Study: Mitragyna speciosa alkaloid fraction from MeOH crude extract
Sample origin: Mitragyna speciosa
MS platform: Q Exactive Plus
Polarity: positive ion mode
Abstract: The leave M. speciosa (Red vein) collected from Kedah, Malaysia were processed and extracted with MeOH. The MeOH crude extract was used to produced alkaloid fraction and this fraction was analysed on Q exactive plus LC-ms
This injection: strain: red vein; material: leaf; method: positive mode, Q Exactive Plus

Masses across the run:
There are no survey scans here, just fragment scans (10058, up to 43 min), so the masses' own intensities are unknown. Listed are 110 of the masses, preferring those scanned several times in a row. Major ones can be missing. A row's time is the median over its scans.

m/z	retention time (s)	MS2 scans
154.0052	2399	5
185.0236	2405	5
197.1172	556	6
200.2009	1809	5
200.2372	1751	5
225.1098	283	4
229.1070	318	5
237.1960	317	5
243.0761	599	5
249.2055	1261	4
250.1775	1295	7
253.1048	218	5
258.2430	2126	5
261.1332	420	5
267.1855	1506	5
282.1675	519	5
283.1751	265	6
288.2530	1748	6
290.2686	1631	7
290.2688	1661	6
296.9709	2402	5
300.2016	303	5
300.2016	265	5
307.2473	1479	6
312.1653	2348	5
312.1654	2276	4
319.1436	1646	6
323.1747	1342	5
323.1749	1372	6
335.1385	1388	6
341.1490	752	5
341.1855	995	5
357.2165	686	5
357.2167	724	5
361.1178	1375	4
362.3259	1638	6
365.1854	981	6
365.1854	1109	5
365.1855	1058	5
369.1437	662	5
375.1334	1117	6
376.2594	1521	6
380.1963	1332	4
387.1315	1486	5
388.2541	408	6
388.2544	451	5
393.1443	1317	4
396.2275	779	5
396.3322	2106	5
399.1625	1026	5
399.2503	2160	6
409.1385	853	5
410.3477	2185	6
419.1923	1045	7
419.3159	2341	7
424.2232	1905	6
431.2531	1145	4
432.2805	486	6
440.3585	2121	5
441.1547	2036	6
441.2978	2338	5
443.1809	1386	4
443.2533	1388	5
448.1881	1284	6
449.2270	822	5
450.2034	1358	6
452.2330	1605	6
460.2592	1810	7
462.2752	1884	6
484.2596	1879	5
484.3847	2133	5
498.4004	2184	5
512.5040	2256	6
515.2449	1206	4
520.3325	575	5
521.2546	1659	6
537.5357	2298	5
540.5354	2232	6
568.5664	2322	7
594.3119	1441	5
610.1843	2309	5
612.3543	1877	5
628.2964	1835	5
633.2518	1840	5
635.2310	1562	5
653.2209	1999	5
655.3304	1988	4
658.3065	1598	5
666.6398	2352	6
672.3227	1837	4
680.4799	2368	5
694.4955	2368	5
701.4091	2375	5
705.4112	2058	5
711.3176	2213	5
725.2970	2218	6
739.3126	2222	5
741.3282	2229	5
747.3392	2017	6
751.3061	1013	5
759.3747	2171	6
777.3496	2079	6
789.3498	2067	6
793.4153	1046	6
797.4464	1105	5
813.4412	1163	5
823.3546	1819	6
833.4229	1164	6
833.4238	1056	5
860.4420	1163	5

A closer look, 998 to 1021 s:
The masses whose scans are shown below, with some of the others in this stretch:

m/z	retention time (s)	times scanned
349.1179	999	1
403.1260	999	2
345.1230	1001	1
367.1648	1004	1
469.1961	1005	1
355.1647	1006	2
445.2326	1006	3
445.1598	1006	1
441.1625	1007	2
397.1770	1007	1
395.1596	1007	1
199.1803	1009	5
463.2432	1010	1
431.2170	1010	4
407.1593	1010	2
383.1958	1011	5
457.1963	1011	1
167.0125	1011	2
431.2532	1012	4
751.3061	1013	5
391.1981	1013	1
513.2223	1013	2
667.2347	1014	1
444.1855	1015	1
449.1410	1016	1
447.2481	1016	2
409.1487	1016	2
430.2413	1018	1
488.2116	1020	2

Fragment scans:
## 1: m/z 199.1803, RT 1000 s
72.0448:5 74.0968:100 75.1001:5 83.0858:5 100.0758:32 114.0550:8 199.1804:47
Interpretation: C11H23N2O+; most likely C11H22N2O as [M+H]+. No structure assigned. Likely class: Organic carbonic acids and derivatives.
Chance of each structure for C11H22N2O [M+H]+: 3-cyclohexyl-1,1-diethylurea, CCN(CC)C(=O)NC1CCCCC1: 0.20; none of these: 0.80
Peak formulas, by exact mass: m/z 72.0448 C3H6NO+; m/z 74.0968 C4H12N+; m/z 83.0858 C6H11+; m/z 100.0758 C5H10NO+; m/z 199.1804 C11H23N2O+ precursor

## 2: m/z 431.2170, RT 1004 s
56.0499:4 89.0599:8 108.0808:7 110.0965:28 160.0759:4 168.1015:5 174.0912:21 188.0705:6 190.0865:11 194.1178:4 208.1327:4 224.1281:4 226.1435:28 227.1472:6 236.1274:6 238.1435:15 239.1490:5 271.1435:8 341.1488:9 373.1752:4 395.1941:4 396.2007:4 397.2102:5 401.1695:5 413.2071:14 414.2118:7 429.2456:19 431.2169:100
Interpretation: Tentatively CCC1CN2CCC3(OO)C(=Nc4cccc(OC)c43)C2CC1C(=COC)C(=O)OC or a related isomer (C23H30N2O6, [M+H]+).
Peak formulas, by exact mass: m/z 56.0499 C3H6N+; m/z 108.0808 C7H10N+; m/z 110.0965 C7H12N+; m/z 160.0759 C10H10NO+; m/z 168.1015 C9H14NO2+; m/z 174.0912 C11H12NO+; m/z 188.0705 C11H10NO2+; m/z 190.0865 C11H12NO2+; m/z 194.1178 C11H16NO2+; m/z 208.1327 C12H18NO2+; m/z 224.1281 C12H18NO3+; m/z 226.1435 C12H20NO3+; m/z 236.1274 C13H18NO3+; m/z 238.1435 C13H20NO3+; m/z 271.1435 C16H19N2O2+; m/z 341.1488 C19H21N2O4+; m/z 373.1752 C20H25N2O5+; m/z 401.1695 C21H25N2O6+; m/z 413.2071 C23H29N2O5+; m/z 431.2169 C23H31N2O6+ precursor

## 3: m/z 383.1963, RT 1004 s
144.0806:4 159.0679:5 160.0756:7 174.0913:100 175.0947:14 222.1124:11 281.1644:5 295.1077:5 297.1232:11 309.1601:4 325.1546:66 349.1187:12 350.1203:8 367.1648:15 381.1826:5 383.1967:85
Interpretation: Ion formula probably C22H27N2O4+. May be an in-source fragment.
Peak formulas, by exact mass: m/z 144.0806 C10H10N+; m/z 160.0756 C10H10NO+; m/z 174.0913 C11H12NO+; m/z 222.1124 C12H16NO3+; m/z 281.1644 C18H21N2O+; m/z 295.1077 C17H15N2O3+; m/z 297.1232 C17H17N2O3+; m/z 309.1601 C19H21N2O2+; m/z 325.1546 C19H21N2O3+; m/z 367.1648 C21H23N2O4+; m/z 383.1967 C22H27N2O4+ precursor

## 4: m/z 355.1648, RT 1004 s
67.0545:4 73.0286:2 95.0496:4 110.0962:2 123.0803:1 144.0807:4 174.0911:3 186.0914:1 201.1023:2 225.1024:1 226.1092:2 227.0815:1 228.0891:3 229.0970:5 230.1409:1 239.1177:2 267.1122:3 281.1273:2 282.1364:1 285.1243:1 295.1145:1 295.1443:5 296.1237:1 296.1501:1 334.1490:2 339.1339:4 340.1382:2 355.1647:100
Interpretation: Ion formula probably C20H23N2O4+.
Peak formulas, by exact mass: m/z 67.0545 C5H7+; m/z 73.0286 C3H5O2+; m/z 95.0496 C6H7O+; m/z 110.0962 C7H12N+; m/z 123.0803 C8H11O+; m/z 144.0807 C10H10N+; m/z 174.0911 C11H12NO+; m/z 186.0914 C12H12NO+; m/z 201.1023 C12H13N2O+; m/z 225.1024 C14H13N2O+; m/z 226.1092 C14H14N2O+•; m/z 227.0815 C13H11N2O2+; m/z 228.0891 C13H12N2O2+•; m/z 229.0970 C13H13N2O2+; m/z 230.1409 C14H18N2O+•; m/z 239.1177 C15H15N2O+; m/z 267.1122 C16H15N2O2+; m/z 281.1273 C17H17N2O2+; m/z 282.1364 C17H18N2O2+•; m/z 285.1243 C16H17N2O3+; m/z 295.1443 C18H19N2O2+; m/z 339.1339 C19H19N2O4+; m/z 355.1647 C20H23N2O4+ precursor

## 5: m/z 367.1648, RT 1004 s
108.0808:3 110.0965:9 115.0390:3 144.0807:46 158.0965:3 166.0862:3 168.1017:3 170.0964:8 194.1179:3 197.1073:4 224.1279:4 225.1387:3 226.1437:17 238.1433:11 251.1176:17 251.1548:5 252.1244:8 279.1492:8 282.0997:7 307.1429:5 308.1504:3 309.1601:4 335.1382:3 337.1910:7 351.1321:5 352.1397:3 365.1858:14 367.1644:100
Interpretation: The ion is C21H23N2O4+. May be an in-source fragment.
Peak formulas, by exact mass: m/z 108.0808 C7H10N+; m/z 110.0965 C7H12N+; m/z 115.0390 C5H7O3+; m/z 144.0807 C10H10N+; m/z 158.0965 C11H12N+; m/z 166.0862 C9H12NO2+; m/z 168.1017 C9H14NO2+; m/z 170.0964 C12H12N+; m/z 194.1179 C11H16NO2+; m/z 197.1073 C13H13N2+; m/z 224.1279 C12H18NO3+; m/z 225.1387 C15H17N2+; m/z 251.1176 C16H15N2O+; m/z 251.1548 C17H19N2+; m/z 252.1244 C13H18NO4+; m/z 279.1492 C18H19N2O+; m/z 282.0997 C16H14N2O3+•; m/z 307.1429 C19H19N2O2+; m/z 309.1601 C19H21N2O2+; m/z 335.1382 C20H19N2O3+; m/z 351.1321 C20H19N2O4+; m/z 367.1644 C21H23N2O4+ precursor

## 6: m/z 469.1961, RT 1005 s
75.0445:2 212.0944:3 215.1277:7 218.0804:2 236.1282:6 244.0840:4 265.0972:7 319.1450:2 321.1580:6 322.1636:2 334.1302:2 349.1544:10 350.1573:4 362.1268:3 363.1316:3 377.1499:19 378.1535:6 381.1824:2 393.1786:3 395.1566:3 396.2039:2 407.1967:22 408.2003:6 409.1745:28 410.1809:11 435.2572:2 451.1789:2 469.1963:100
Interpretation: Ion formula probably C25H29N2O7+.
Peak formulas, by exact mass: m/z 75.0445 C3H7O2+; m/z 212.0944 C13H12N2O+•; m/z 215.1277 C11H19O4+; m/z 218.0804 C12H12NO3+; m/z 236.1282 C13H18NO3+; m/z 244.0840 C13H12N2O3+•; m/z 265.0972 C16H13N2O2+; m/z 319.1450 C20H19N2O2+; m/z 334.1302 C17H20NO6+; m/z 349.1544 C21H21N2O3+; m/z 377.1499 C22H21N2O4+; m/z 381.1824 C22H25N2O4+; m/z 407.1967 C24H27N2O4+; m/z 409.1745 C23H25N2O5+; m/z 469.1963 C25H29N2O7+ precursor

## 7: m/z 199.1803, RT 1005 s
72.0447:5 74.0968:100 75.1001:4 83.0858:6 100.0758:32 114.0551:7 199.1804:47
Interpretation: C11H23N2O+; most likely C11H22N2O as [M+H]+. No structure assigned. Likely class: Organic carbonic acids and derivatives.
Chance of each structure for C11H22N2O [M+H]+: 3-cyclohexyl-1,1-diethylurea, CCN(CC)C(=O)NC1CCCCC1: 0.20; none of these: 0.80
Peak formulas, by exact mass: m/z 72.0447 C3H6NO+; m/z 74.0968 C4H12N+; m/z 83.0858 C6H11+; m/z 100.0758 C5H10NO+; m/z 199.1804 C11H23N2O+ precursor

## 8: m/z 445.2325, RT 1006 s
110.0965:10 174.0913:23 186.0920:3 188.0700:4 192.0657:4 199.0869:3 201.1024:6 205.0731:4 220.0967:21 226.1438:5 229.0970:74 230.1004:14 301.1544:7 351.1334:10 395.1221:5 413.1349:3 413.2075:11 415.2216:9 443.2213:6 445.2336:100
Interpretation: Ion formula probably C24H33N2O6+.
Peak formulas, by exact mass: m/z 110.0965 C7H12N+; m/z 174.0913 C11H12NO+; m/z 186.0920 C12H12NO+; m/z 188.0700 C11H10NO2+; m/z 192.0657 C10H10NO3+; m/z 199.0869 C12H11N2O+; m/z 201.1024 C12H13N2O+; m/z 220.0967 C12H14NO3+; m/z 226.1438 C12H20NO3+; m/z 229.0970 C13H13N2O2+; m/z 301.1544 C17H21N2O3+; m/z 413.2075 C23H29N2O5+; m/z 415.2216 C23H31N2O5+; m/z 445.2336 C24H33N2O6+ precursor

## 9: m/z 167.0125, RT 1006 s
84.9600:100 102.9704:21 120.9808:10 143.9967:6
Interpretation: Reads as inorganic or metal-containing ion.

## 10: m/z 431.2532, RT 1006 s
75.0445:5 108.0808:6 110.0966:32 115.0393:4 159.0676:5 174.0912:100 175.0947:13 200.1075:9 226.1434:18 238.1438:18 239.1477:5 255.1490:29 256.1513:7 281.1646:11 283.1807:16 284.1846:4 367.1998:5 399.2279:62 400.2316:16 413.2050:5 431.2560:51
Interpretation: C24H35N2O5+; most likely C24H34N2O5 as [M+H]+. No structure assigned.
Peak formulas, by exact mass: m/z 75.0445 C3H7O2+; m/z 108.0808 C7H10N+; m/z 110.0966 C7H12N+; m/z 115.0393 C5H7O3+; m/z 174.0912 C11H12NO+; m/z 200.1075 C13H14NO+; m/z 226.1434 C12H20NO3+; m/z 238.1438 C13H20NO3+; m/z 255.1490 C16H19N2O+; m/z 281.1646 C18H21N2O+; m/z 283.1807 C18H23N2O+; m/z 367.1998 C22H27N2O3+; m/z 399.2279 C23H31N2O4+; m/z 431.2560 C24H35N2O5+ precursor

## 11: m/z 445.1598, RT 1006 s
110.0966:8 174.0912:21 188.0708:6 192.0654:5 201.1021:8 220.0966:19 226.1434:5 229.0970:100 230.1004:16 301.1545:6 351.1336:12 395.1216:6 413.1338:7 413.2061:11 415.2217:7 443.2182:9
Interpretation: Low-mass fragments fit 110.0966 C7H12N+. Formula candidates: C22H25N2O8+ 0.27.

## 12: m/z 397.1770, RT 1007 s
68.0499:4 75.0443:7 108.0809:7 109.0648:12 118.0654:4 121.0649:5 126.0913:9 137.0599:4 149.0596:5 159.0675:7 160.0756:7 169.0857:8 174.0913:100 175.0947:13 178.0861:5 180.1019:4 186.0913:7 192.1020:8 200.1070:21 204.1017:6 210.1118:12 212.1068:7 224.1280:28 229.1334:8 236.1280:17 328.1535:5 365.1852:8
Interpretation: Ion formula probably C22H25N2O5+.
Peak formulas, by exact mass: m/z 68.0499 C4H6N+; m/z 75.0443 C3H7O2+; m/z 108.0809 C7H10N+; m/z 109.0648 C7H9O+; m/z 118.0654 C8H8N+; m/z 121.0649 C8H9O+; m/z 126.0913 C7H12NO+; m/z 137.0599 C8H9O2+; m/z 149.0596 C9H9O2+; m/z 160.0756 C10H10NO+; m/z 169.0857 C9H13O3+; m/z 174.0913 C11H12NO+; m/z 178.0861 C10H12NO2+; m/z 180.1019 C10H14NO2+; m/z 186.0913 C12H12NO+; m/z 192.1020 C11H14NO2+; m/z 200.1070 C13H14NO+; m/z 204.1017 C12H14NO2+; m/z 210.1118 C11H16NO3+; m/z 212.1068 C14H14NO+; m/z 224.1280 C12H18NO3+; m/z 229.1334 C14H17N2O+; m/z 236.1280 C13H18NO3+; m/z 328.1535 C19H22NO4+

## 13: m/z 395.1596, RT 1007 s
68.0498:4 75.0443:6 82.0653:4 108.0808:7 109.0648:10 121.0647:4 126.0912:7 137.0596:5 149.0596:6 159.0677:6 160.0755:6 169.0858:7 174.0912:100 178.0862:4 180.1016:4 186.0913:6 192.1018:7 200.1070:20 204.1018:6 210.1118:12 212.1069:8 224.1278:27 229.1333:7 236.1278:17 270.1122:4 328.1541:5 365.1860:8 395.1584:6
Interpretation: Low-mass fragments fit 108.0808 C7H10N+, 75.0443 C3H7O2+. Formula candidates: C22H23N2O5+ 0.44.

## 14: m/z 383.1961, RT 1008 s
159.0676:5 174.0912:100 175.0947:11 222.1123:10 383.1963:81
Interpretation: The ion is C22H27N2O4+. May be an in-source fragment.
Peak formulas, by exact mass: m/z 174.0912 C11H12NO+; m/z 222.1123 C12H16NO3+; m/z 383.1963 C22H27N2O4+ precursor

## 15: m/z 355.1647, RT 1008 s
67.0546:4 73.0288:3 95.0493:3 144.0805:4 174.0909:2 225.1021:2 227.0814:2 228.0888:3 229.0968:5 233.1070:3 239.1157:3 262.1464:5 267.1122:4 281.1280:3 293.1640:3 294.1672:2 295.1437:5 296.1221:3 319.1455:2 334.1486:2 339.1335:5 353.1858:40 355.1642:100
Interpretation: Neutral losses: C2H4O2 to 295.1437. Low-mass fragments fit 144.0805 C10H10N+, 73.0288 C3H5O2+, 67.0546 C5H7+.

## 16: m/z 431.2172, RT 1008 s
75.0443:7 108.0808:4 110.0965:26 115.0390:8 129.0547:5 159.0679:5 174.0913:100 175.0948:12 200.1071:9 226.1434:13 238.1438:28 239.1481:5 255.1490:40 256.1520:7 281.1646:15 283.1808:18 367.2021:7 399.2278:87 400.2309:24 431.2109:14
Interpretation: Tentatively CCC1CN2CCC3(OO)C(=Nc4cccc(OC)c43)C2CC1C(=COC)C(=O)OC or a related isomer (C23H30N2O6, [M+H]+).
Chance of each structure for C23H30N2O6 [M+H]+: CCC1CN2CCC3(OO)C(=Nc4cccc(OC)c43)C2CC1C(=COC)C(=O)OC: 0.14; none of these: 0.86
Peak formulas, by exact mass: m/z 75.0443 C3H7O2+; m/z 108.0808 C7H10N+; m/z 110.0965 C7H12N+; m/z 115.0390 C5H7O3+; m/z 129.0547 C6H9O3+; m/z 174.0913 C11H12NO+; m/z 200.1071 C13H14NO+; m/z 226.1434 C12H20NO3+; m/z 238.1438 C13H20NO3+; m/z 255.1490 C16H19N2O+; m/z 281.1646 C18H21N2O+; m/z 283.1808 C18H23N2O+; m/z 367.2021 C22H27N2O3+

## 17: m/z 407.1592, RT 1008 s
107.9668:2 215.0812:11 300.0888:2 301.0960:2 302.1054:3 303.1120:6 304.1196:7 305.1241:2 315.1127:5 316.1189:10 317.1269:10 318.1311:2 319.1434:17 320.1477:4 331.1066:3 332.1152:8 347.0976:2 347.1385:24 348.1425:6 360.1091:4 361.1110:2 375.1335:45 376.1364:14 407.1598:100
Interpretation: Ion formula probably C23H23N2O5+. This ion alone may not settle the call.
Peak formulas, by exact mass: m/z 215.0812 C12H11N2O2+; m/z 301.0960 C19H13N2O2+; m/z 303.1120 C19H15N2O2+; m/z 304.1196 C16H18NO5+; m/z 315.1127 C20H15N2O2+; m/z 316.1189 C17H18NO5+; m/z 317.1269 C20H17N2O2+; m/z 319.1434 C20H19N2O2+; m/z 331.1066 C20H15N2O3+; m/z 332.1152 C20H16N2O3+•; m/z 347.1385 C21H19N2O3+; m/z 375.1335 C22H19N2O4+; m/z 407.1598 C23H23N2O5+ precursor

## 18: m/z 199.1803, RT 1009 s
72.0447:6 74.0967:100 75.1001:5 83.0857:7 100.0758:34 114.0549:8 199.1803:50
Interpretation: C11H23N2O+; most likely C11H22N2O as [M+H]+. No structure assigned. Likely class: Organic carbonic acids and derivatives.
Chance of each structure for C11H22N2O [M+H]+: 3-cyclohexyl-1,1-diethylurea, CCN(CC)C(=O)NC1CCCCC1: 0.20; none of these: 0.80
Peak formulas, by exact mass: m/z 72.0447 C3H6NO+; m/z 74.0967 C4H12N+; m/z 83.0857 C6H11+; m/z 100.0758 C5H10NO+; m/z 199.1803 C11H23N2O+ precursor

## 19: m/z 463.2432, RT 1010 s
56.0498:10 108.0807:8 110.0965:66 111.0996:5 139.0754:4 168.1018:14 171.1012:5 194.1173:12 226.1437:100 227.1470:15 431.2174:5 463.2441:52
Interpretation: Low-mass fragments fit 110.0965 C7H12N+, 108.0807 C7H10N+, 56.0498 C3H6N+.

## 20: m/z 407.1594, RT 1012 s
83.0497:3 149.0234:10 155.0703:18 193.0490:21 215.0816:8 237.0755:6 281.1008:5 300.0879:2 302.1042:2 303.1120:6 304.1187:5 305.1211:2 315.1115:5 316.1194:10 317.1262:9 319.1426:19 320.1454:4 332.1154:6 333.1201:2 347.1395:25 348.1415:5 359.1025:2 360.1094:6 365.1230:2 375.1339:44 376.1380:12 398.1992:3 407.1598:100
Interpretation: The ion is C23H23N2O5+. This ion alone may not settle the call.
Peak formulas, by exact mass: m/z 83.0497 C5H7O+; m/z 149.0234 C8H5O3+; m/z 155.0703 C8H11O3+; m/z 193.0490 C10H9O4+; m/z 215.0816 C12H11N2O2+; m/z 237.0755 C12H13O5+; m/z 300.0879 C16H14NO5+; m/z 302.1042 C16H16NO5+; m/z 303.1120 C19H15N2O2+; m/z 304.1187 C16H18NO5+; m/z 315.1115 C20H15N2O2+; m/z 316.1194 C17H18NO5+; m/z 317.1262 C17H19NO5+•; m/z 319.1426 C20H19N2O2+; m/z 332.1154 C20H16N2O3+•; m/z 347.1395 C21H19N2O3+; m/z 359.1025 C21H15N2O4+; m/z 360.1094 C21H16N2O4+•; m/z 375.1339 C22H19N2O4+; m/z 407.1598 C23H23N2O5+ precursor

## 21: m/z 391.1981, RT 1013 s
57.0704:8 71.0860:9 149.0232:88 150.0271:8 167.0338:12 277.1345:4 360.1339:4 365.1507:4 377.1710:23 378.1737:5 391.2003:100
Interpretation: [M+Na]+ of C22H28N2O3, probably Hirsutine, CCC1CN2CCc3c([nH]c4ccccc34)C2CC1C(=COC)C(=O)OC. This ion alone may not settle the call.
Peak formulas, by exact mass: m/z 57.0704 C4H9+; m/z 71.0860 C5H11+; m/z 149.0232 C8H5O3+; m/z 167.0338 C9H6NNaO+•; m/z 277.1345 C18H17N2O+; m/z 391.2003 C22H28N2NaO3+ precursor

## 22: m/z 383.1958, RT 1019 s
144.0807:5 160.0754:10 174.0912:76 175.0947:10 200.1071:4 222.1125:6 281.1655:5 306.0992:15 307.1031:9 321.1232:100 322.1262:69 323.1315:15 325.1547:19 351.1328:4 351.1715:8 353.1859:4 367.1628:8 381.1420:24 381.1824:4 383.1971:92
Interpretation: Ion formula probably C22H27N2O4+. May be an in-source fragment.
Peak formulas, by exact mass: m/z 144.0807 C10H10N+; m/z 160.0754 C10H10NO+; m/z 174.0912 C11H12NO+; m/z 200.1071 C13H14NO+; m/z 222.1125 C12H16NO3+; m/z 281.1655 C18H21N2O+; m/z 321.1232 C19H17N2O3+; m/z 325.1547 C19H21N2O3+; m/z 351.1715 C21H23N2O3+; m/z 353.1859 C21H25N2O3+; m/z 383.1971 C22H27N2O4+ precursor

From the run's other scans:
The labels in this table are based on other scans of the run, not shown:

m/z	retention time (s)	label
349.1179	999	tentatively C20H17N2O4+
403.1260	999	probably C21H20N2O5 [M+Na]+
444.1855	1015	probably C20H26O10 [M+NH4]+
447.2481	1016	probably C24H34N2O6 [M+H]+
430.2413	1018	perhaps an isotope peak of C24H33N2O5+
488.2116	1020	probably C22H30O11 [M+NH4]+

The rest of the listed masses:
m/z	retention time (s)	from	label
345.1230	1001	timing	probably [M+H-2H2O]+ of the molecule that gives 403.1260 (C21H20N2O5)
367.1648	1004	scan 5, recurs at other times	C21H23N2O4+ (perhaps background, or a peak's tail)
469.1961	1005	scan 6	tentatively C25H29N2O7+
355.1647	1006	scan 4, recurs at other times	tentatively C20H23N2O4+ (perhaps background, or a peak's tail)
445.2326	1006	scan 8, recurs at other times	tentatively C24H33N2O6+ (perhaps background, or a peak's tail)
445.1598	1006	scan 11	unlabelled
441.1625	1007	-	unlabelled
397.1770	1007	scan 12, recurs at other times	tentatively C22H25N2O5+ (perhaps background, or a peak's tail)
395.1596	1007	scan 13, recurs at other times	unlabelled (perhaps background, or a peak's tail)
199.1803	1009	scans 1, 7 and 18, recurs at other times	probably C11H22N2O [M+H]+ (perhaps background, or a peak's tail)
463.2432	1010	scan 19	unlabelled
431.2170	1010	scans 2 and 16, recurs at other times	tentatively CCC1CN2CCC3(OO)C(=Nc4cccc(OC)c43)C2CC1C(=COC)C(=O)OC or an isomer, C23H30N2O6 [M+H]+ (perhaps background, or a peak's tail)
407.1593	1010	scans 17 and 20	tentatively C23H23N2O5+
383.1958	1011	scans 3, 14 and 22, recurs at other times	tentatively C22H27N2O4+ (perhaps background, or a peak's tail)
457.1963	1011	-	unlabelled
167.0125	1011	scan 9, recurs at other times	probably an inorganic or metal-containing ion (perhaps background, or a peak's tail)
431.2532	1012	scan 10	probably C24H34N2O5 [M+H]+
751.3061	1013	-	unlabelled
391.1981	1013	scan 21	likely Hirsutine, C22H28N2O3 [M+Na]+
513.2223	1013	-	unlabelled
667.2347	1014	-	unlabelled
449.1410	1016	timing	probably [M+Na]+ of the molecule that gives 444.1855 (C20H26O10)
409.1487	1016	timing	probably [M+H-H2O]+ of the molecule that gives 444.1855 (C20H26O10)

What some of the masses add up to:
- At 999 s, 2 masses probably come from one molecule, C21H20N2O5: 403.1260 [M+Na]+ and 345.1230 [M+H-2H2O]+.
- At 1015 s, 3 masses probably come from one molecule, C20H26O10: 444.1855 [M+NH4]+, 449.1410 [M+Na]+ and 409.1487 [M+H-H2O]+.